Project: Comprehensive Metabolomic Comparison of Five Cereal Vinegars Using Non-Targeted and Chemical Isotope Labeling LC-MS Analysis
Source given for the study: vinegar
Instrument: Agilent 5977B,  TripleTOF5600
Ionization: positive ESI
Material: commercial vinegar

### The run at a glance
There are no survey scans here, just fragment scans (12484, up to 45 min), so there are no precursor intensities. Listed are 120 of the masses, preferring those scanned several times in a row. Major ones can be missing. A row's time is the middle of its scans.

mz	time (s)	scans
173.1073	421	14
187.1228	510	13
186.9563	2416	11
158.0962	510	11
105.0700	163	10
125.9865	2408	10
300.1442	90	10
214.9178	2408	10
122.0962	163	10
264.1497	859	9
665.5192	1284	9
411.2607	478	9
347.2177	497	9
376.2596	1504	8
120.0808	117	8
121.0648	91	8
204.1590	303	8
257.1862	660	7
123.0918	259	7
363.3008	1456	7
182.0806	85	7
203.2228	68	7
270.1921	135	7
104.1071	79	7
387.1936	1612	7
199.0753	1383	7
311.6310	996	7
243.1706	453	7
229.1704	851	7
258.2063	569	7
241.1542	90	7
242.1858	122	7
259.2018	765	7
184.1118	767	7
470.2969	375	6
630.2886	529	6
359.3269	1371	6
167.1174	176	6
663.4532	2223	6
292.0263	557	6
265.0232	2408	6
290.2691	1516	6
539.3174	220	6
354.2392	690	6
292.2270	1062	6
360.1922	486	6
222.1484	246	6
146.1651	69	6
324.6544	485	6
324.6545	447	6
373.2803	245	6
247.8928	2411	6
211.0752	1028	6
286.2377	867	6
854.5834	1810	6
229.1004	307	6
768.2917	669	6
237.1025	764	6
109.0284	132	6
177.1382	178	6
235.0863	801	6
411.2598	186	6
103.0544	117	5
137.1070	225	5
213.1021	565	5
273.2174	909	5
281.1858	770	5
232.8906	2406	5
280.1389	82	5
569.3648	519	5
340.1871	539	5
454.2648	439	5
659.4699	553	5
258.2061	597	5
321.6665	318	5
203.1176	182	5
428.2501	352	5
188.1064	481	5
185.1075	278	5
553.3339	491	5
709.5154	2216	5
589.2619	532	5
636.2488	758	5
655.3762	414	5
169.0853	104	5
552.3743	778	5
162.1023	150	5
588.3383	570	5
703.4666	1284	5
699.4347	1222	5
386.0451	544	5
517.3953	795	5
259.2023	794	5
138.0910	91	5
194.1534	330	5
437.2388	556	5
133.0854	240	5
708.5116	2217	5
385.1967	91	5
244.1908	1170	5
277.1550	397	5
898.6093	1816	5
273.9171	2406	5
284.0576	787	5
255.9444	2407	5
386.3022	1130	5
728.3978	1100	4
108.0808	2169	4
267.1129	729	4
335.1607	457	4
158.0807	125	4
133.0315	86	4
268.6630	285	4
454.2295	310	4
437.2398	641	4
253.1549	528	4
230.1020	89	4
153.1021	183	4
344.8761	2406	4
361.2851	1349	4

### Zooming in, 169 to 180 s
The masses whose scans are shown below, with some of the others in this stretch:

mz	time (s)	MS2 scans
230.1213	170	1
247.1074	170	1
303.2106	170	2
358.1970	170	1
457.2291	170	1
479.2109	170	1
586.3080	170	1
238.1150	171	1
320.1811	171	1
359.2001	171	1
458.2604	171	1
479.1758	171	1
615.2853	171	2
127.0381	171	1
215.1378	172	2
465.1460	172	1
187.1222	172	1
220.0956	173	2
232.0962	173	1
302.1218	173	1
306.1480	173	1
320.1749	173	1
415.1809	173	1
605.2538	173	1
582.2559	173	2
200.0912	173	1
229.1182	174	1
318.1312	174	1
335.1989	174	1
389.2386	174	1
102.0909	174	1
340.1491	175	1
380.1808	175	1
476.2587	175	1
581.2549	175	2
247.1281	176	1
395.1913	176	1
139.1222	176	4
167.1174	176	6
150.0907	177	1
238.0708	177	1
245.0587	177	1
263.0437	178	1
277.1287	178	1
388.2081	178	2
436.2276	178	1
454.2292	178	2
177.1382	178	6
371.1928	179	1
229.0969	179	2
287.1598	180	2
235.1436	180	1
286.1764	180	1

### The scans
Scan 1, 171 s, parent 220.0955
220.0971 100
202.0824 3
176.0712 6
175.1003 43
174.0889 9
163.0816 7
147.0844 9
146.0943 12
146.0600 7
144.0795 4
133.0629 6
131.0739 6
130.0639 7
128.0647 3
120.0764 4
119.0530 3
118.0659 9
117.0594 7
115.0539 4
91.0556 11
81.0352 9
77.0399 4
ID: Composition C12H14NO3+; not identified further.

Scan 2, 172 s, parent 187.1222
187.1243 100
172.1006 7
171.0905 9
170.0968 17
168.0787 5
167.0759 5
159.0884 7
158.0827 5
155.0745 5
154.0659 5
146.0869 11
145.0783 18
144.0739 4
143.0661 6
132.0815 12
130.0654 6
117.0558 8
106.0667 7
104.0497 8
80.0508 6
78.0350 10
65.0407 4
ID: Neutral losses: NH3 to 170.0968. Small ions: 170.0968 C12H12N+, 132.0815 C9H10N+, 130.0654 C9H8N+, 104.0497 C7H6N+, 78.0350 C5H4N+. No confident formula. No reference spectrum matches.

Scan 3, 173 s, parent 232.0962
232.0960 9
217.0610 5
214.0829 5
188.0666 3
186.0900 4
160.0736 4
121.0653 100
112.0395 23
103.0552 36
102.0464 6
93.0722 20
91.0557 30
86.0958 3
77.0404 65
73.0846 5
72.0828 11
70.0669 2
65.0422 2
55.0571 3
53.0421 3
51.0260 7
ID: Best ion formula, uncertain: C13H14NO3+. This spectrum alone may not be enough to confirm it.
Peak formulas, by exact mass: 232.0960: C13H14NO3+ (precursor) | 121.0653: C8H9O+ | 112.0395: C5H6NO2+ | 103.0552: C8H7+

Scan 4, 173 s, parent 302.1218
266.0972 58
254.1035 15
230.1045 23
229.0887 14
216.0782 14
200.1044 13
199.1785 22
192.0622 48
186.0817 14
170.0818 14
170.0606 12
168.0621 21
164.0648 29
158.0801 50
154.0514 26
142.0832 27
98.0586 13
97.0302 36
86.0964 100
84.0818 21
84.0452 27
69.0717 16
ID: Small ions: 86.0964 C5H12N+, 84.0818 C5H10N+, 84.0452 C4H6NO+. No confident formula. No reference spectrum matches.

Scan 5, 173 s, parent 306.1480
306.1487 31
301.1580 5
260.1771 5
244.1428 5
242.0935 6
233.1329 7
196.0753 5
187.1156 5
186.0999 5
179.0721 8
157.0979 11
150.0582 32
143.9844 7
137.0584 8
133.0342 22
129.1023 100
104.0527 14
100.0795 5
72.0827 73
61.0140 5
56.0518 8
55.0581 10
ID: C12H24N3O4S+; most likely C12H23N3O4S as [M+H]+. No structure assigned. Likely class: Carboxylic acids and derivatives.
Peak formulas, by exact mass: 306.1487: C12H24N3O4S+ (precursor) | 233.1329: C10H21N2O2S+ (C2H3NO2 lost) | 196.0753: C5H14N3O3S+ | 187.1156: C10H19OS+ | 157.0979: C7H13N2O2+ | 150.0582: C5H12NO2S+ | 129.1023: C6H13N2O+ | 104.0527: C4H10NS+
Structure candidates for C12H23N3O4S [M+H]+, most likely first: Val-Gly-Met, CSCCC(NC(=O)CNC(=O)C(N)C(C)C)C(=O)O, p=0.23 | Gly-Val-Met, CSCCC(NC(=O)C(NC(=O)CN)C(C)C)C(=O)O, p=0.10 | not listed, p=0.67

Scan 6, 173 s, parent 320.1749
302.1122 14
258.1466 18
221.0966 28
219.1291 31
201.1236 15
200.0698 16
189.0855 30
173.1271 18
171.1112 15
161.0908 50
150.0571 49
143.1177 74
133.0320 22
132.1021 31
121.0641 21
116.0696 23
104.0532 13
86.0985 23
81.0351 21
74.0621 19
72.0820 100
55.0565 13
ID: Small ions: 116.0696 C5H10NO2+, 72.0820 C4H10N+. No confident formula. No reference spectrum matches.

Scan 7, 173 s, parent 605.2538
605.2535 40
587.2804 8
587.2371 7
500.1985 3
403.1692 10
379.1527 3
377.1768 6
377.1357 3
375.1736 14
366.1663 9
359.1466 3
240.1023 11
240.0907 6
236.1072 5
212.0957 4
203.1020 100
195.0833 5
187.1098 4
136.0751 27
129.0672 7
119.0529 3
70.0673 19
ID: Best ion formula, uncertain: C27H37N6O10+.
Peak formulas, by exact mass: 605.2535: C27H37N6O10+ (precursor) | 403.1692: C17H27N2O9+ | 366.1663: C17H24N3O6+ | 240.1023: C15H14NO2+ | 236.1072: C16H14NO+ | 203.1020: C8H15N2O4+ | 136.0751: C8H10NO+

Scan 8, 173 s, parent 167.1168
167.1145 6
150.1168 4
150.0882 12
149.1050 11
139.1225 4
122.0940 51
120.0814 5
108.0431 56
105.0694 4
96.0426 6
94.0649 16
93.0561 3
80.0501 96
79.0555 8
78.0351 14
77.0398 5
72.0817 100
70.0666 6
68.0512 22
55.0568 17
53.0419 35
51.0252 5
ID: Neutral losses: C3H9N to 108.0431. Small ions: 120.0814 C8H10N+, 94.0649 C6H8N+, 80.0501 C5H6N+, 72.0817 C4H10N+. No confident formula. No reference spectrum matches.

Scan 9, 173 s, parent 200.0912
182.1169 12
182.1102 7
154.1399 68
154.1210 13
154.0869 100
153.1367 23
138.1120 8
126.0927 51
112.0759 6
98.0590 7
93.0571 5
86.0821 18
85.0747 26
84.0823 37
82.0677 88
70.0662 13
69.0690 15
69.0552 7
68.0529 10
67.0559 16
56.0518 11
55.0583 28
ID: Best ion formula, uncertain: C9H14NO4+. This spectrum alone may not be enough to confirm it. Some main peaks are unassigned, so the spectrum may be mixed.

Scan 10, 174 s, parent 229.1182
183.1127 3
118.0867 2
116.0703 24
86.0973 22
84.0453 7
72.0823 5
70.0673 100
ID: C10H17N2O4+; most likely C10H16N2O4 as [M+H]+. No structure assigned. Some main peaks are unassigned, so the spectrum may be mixed.

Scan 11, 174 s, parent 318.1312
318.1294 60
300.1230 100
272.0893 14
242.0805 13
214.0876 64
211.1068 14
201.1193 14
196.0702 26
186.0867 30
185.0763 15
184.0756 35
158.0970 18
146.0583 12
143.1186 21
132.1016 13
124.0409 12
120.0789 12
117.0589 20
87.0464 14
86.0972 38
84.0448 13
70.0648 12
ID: Neutral losses: C2H6O to 272.0893. Small ions: 158.0970 C11H12N+, 143.1186 C7H15N2O+, 86.0972 C5H12N+, 84.0448 C4H6NO+, 70.0648 C4H8N+. Formula candidates: C15H21NNaO5+ 0.49. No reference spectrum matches.

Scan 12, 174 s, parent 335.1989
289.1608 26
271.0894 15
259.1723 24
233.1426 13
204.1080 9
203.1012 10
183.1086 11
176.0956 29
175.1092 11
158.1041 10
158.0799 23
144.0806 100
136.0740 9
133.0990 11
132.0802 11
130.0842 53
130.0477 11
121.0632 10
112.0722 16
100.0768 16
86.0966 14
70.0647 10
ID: Small ions: 144.0806 C10H10N+, 100.0768 C5H10NO+, 86.0966 C5H12N+, 70.0647 C4H8N+. No confident formula. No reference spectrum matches.

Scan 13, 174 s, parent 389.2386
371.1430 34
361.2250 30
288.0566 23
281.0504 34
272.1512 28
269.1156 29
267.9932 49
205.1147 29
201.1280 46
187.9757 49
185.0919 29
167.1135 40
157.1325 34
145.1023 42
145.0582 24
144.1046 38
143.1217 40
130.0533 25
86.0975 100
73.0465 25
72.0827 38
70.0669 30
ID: Small ions: 145.1023 C11H13+, 86.0975 C5H12N+. No confident formula. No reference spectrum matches.

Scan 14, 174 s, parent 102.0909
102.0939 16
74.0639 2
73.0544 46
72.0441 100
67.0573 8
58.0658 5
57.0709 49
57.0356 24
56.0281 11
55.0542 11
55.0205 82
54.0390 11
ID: Best ion formula, uncertain: C5H12NO+. This spectrum alone may not be enough to confirm it.

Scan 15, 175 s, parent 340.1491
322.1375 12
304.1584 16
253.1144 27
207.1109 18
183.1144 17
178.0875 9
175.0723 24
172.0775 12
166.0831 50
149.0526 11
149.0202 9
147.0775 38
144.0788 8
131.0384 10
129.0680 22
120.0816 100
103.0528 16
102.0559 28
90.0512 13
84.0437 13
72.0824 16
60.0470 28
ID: Tentatively Ser-Ser-Phe, NC(CO)C(=O)NC(CO)C(=O)NC(Cc1ccccc1)C(=O)O or a related isomer (C15H21N3O6, [M+H]+). Likely class: Polypeptides.
Peak formulas, by exact mass: 322.1375: C15H20N3O5+ (H2O lost) | 178.0875: C10H12NO2+ | 175.0723: C6H11N2O4+ | 166.0831: C4H12N3O4+ | 149.0202: C3H5N2O5+ | 147.0775: C5H11N2O3+ | 120.0816: C8H10N+ | 102.0559: C4H8NO2+ | 84.0437: C4H6NO+

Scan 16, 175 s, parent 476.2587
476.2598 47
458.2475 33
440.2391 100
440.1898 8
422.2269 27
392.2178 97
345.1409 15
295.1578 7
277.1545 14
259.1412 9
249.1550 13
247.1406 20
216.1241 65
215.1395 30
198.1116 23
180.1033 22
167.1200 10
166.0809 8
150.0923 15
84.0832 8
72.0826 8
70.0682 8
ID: C21H38N3O9+; most likely C21H37N3O9 as [M+H]+. No structure assigned. Likely class: Carboxylic acids and derivatives.
Peak formulas, by exact mass: 476.2598: C21H38N3O9+ (precursor) | 458.2475: C21H36N3O8+ (H2O lost) | 440.2391: C21H34N3O7+ (2 H2O lost) | 422.2269: C21H32N3O6+ (3 H2O lost) | 392.2178: C20H30N3O5+ | 345.1409: C15H23NO8+• | 216.1241: C10H18NO4+ | 215.1395: C10H19N2O3+ | 198.1116: C10H16NO3+ | 180.1033: C10H14NO2+ | 150.0923: C9H12NO+

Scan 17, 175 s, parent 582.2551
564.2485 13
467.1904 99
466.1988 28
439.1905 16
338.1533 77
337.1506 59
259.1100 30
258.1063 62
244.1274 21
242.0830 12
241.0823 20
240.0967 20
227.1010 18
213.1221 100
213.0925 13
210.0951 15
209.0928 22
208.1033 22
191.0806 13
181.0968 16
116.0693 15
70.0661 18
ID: Best ion formula, uncertain: C25H37N6O10+. The selected precursor is its M+1 isotope peak.

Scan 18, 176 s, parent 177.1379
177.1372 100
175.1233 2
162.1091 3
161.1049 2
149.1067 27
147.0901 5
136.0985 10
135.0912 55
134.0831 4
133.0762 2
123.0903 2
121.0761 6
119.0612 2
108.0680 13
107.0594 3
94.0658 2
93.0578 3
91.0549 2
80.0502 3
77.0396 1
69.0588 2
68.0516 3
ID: C11H17N2+; most likely C11H16N2 as [M+H]+. No structure assigned.
Peak formulas, by exact mass: 177.1372: C11H17N2+ (precursor) | 149.1067: C9H13N2+ (C2H4 lost) | 136.0985: C8H12N2+• | 135.0912: C8H11N2+ (C3H6 lost) | 121.0761: C7H9N2+ (C4H8 lost) | 108.0680: C6H8N2+• | 107.0594: C6H7N2+ (C5H10 lost) | 94.0658: C6H8N+ (C5H9N lost) | 80.0502: C5H6N+ (C6H11N lost)
Structure candidates for C11H16N2 [M+H]+, most likely first: 1,2,3,4,6,7,8,9-octahydropyrido[1,2-a]benzimidazole, C1CCc2c(nc3n2CCCC3)C1, p=0.16 | not listed, p=0.84

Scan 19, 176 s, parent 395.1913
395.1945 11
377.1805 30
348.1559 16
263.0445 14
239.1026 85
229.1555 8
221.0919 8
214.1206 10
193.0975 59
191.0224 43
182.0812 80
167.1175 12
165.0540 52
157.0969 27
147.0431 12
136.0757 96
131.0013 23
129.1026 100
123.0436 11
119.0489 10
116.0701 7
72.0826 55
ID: C18H27N4O6+; most likely C18H26N4O6 as [M+H]+. No structure assigned. Likely class: Polypeptides.
Peak formulas, by exact mass: 395.1945: C18H27N4O6+ (precursor) | 377.1805: C18H25N4O5+ (H2O lost) | 348.1559: C17H22N3O5+ (CH5NO lost) | 263.0445: C12H9NO6+• | 239.1026: C11H15N2O4+ | 229.1555: C11H21N2O3+ | 221.0919: C11H13N2O3+ | 193.0975: C10H13N2O2+ | 191.0224: C9H5NO4+• | 182.0812: C9H12NO3+ | 167.1175: C9H15N2O+ | 165.0540: C9H9O3+ | 157.0969: C7H13N2O2+ | 147.0431: C9H7O2+ | 136.0757: C8H10NO+ | 129.1026: C6H13N2O+ | 123.0436: C7H7O2+ | 119.0489: C8H7O+ | 116.0701: C5H10NO2+
Structure candidates for C18H26N4O6 [M+H]+, most likely first: CC(C)C(NC(=O)CN)C(=O)NCC(=O)NC(Cc1ccc(O)cc1)C(=O)O (in silico), p=0.14 | not listed, p=0.86

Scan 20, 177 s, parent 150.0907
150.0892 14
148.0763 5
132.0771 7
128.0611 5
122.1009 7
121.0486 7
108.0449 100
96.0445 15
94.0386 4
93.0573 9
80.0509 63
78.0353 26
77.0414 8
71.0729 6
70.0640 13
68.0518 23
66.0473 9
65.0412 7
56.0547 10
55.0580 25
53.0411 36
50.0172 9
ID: Composition C9H12NO+; not identified further. Another ion of the same compound would help confirm this.

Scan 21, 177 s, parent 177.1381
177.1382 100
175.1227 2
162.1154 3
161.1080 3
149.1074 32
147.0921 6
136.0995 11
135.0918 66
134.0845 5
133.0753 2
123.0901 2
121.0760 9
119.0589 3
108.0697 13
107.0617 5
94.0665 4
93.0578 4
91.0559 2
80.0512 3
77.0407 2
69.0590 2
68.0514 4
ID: C11H17N2+; most likely C11H16N2 as [M+H]+. No structure assigned.
Peak formulas, by exact mass: 177.1382: C11H17N2+ (precursor) | 161.1080: C10H13N2+ (CH4 lost) | 149.1074: C9H13N2+ (C2H4 lost) | 147.0921: C9H11N2+ (C2H6 lost) | 136.0995: C8H12N2+• | 135.0918: C8H11N2+ (C3H6 lost) | 121.0760: C7H9N2+ (C4H8 lost)
Structure candidates for C11H16N2 [M+H]+, most likely first: 1,2,3,4,6,7,8,9-octahydropyrido[1,2-a]benzimidazole, C1CCc2c(nc3n2CCCC3)C1, p=0.16 | not listed, p=0.84

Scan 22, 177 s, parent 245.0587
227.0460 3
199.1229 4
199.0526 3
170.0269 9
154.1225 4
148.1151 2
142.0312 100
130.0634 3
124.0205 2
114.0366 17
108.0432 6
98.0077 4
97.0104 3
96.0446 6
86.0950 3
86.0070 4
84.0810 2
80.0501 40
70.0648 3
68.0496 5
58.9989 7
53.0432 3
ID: C9H13N2O4S+; most likely C9H12N2O4S as [M+H]+. No structure assigned. Likely class: Carboxylic acids and derivatives.
Peak formulas, by exact mass: 170.0269: C7H8NO2S+ (C2H5NO2 lost) | 142.0312: C6H8NOS+ | 114.0366: C5H8NS+ | 108.0432: C6H6NO+ | 96.0446: C5H6NO+ | 80.0501: C5H6N+ | 68.0496: C4H6N+
Structure candidates for C9H12N2O4S [M+H]+, most likely first: O=C(O)CNC(=O)C1CSC2CCC(=O)N21 (in silico), p=0.10 | O=C(O)CNC(=O)C12CCC(=O)N1CCS2 (in silico), p=0.05 | not listed, p=0.85

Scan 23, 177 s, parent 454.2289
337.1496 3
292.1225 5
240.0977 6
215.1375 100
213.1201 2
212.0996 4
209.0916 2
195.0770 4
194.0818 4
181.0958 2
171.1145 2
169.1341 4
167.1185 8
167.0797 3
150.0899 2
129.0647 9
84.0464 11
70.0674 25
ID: C20H32N5O7+; most likely C20H31N5O7 as [M+H]+. No structure assigned. Likely class: Polypeptides.
Peak formulas, by exact mass: 240.0977: C10H14N3O4+ | 167.1185: C9H15N2O+
Structure candidates for C20H31N5O7 [M+H]+, most likely first: CC(C)C(NC(=O)C1CCCN1C(=O)C(CCC(N)=O)NC(=O)C1CCC(=O)N1)C(=O)O (in silico), p=0.14 | not listed, p=0.86

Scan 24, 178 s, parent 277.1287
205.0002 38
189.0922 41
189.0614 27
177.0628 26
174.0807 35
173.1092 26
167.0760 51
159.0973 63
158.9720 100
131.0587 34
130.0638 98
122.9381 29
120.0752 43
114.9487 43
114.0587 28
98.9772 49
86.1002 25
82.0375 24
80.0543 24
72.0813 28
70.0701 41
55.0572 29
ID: Small ions: 72.0813 C4H10N+. No confident formula. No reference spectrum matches.

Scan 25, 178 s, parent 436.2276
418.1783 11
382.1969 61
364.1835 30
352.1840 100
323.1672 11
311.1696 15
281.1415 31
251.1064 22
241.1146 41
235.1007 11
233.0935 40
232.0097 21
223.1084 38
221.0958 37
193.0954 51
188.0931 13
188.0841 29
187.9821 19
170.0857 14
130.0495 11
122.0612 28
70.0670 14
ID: Neutral losses: 3 H2O to 382.1969. Small ions: 130.0495 C5H8NO3+, 122.0612 C7H8NO+. No confident formula. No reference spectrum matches.

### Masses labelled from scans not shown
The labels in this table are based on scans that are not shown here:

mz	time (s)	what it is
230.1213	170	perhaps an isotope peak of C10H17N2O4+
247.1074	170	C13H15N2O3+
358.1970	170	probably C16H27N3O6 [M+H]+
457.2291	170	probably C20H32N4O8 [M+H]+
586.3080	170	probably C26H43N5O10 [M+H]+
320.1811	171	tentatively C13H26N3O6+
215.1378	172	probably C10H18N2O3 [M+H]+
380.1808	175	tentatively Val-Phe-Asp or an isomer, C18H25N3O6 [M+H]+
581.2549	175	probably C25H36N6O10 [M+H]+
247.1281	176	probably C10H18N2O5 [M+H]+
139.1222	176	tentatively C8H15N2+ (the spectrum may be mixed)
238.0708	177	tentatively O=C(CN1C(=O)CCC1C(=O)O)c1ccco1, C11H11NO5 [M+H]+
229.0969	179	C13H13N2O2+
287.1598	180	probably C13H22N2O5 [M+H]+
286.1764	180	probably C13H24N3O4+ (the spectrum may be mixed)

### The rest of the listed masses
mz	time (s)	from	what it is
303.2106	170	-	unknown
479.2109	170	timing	probably [M+Na]+ of the molecule that gives 457.2291 (C20H32N4O8)
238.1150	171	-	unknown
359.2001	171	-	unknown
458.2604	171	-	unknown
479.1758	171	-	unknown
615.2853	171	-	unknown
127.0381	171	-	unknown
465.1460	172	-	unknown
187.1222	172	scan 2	unknown
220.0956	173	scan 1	probably C12H14NO3+
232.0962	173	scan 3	tentatively C13H14NO3+
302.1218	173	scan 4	unknown
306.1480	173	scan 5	probably C12H23N3O4S [M+H]+
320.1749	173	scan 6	unknown
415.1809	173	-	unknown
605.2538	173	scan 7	tentatively C27H37N6O10+
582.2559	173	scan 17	perhaps an isotope peak of C25H37N6O10+
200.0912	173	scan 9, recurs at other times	tentatively C9H14NO4+ (the spectrum may be mixed) (perhaps background, or a peak's tail)
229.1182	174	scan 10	probably C10H16N2O4 [M+H]+ (the spectrum may be mixed)
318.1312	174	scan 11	unknown
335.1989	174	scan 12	unknown
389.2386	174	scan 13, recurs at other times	unknown (perhaps background, or a peak's tail)
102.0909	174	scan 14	tentatively C5H12NO+
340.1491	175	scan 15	tentatively Ser-Ser-Phe or an isomer, C15H21N3O6 [M+H]+
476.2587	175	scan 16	probably C21H37N3O9 [M+H]+
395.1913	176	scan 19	probably C18H26N4O6 [M+H]+
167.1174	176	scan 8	unknown
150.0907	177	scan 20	probably C9H12NO+
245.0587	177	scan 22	probably C9H12N2O4S [M+H]+
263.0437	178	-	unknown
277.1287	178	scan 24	unknown
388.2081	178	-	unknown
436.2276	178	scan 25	unknown
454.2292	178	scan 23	probably C20H31N5O7 [M+H]+
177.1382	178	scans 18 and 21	probably C11H16N2 [M+H]+
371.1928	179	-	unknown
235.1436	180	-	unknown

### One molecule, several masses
- At 170 s, 2 masses probably come from one molecule, C20H32N4O8: 457.2291 [M+H]+ and 479.2109 [M+Na]+.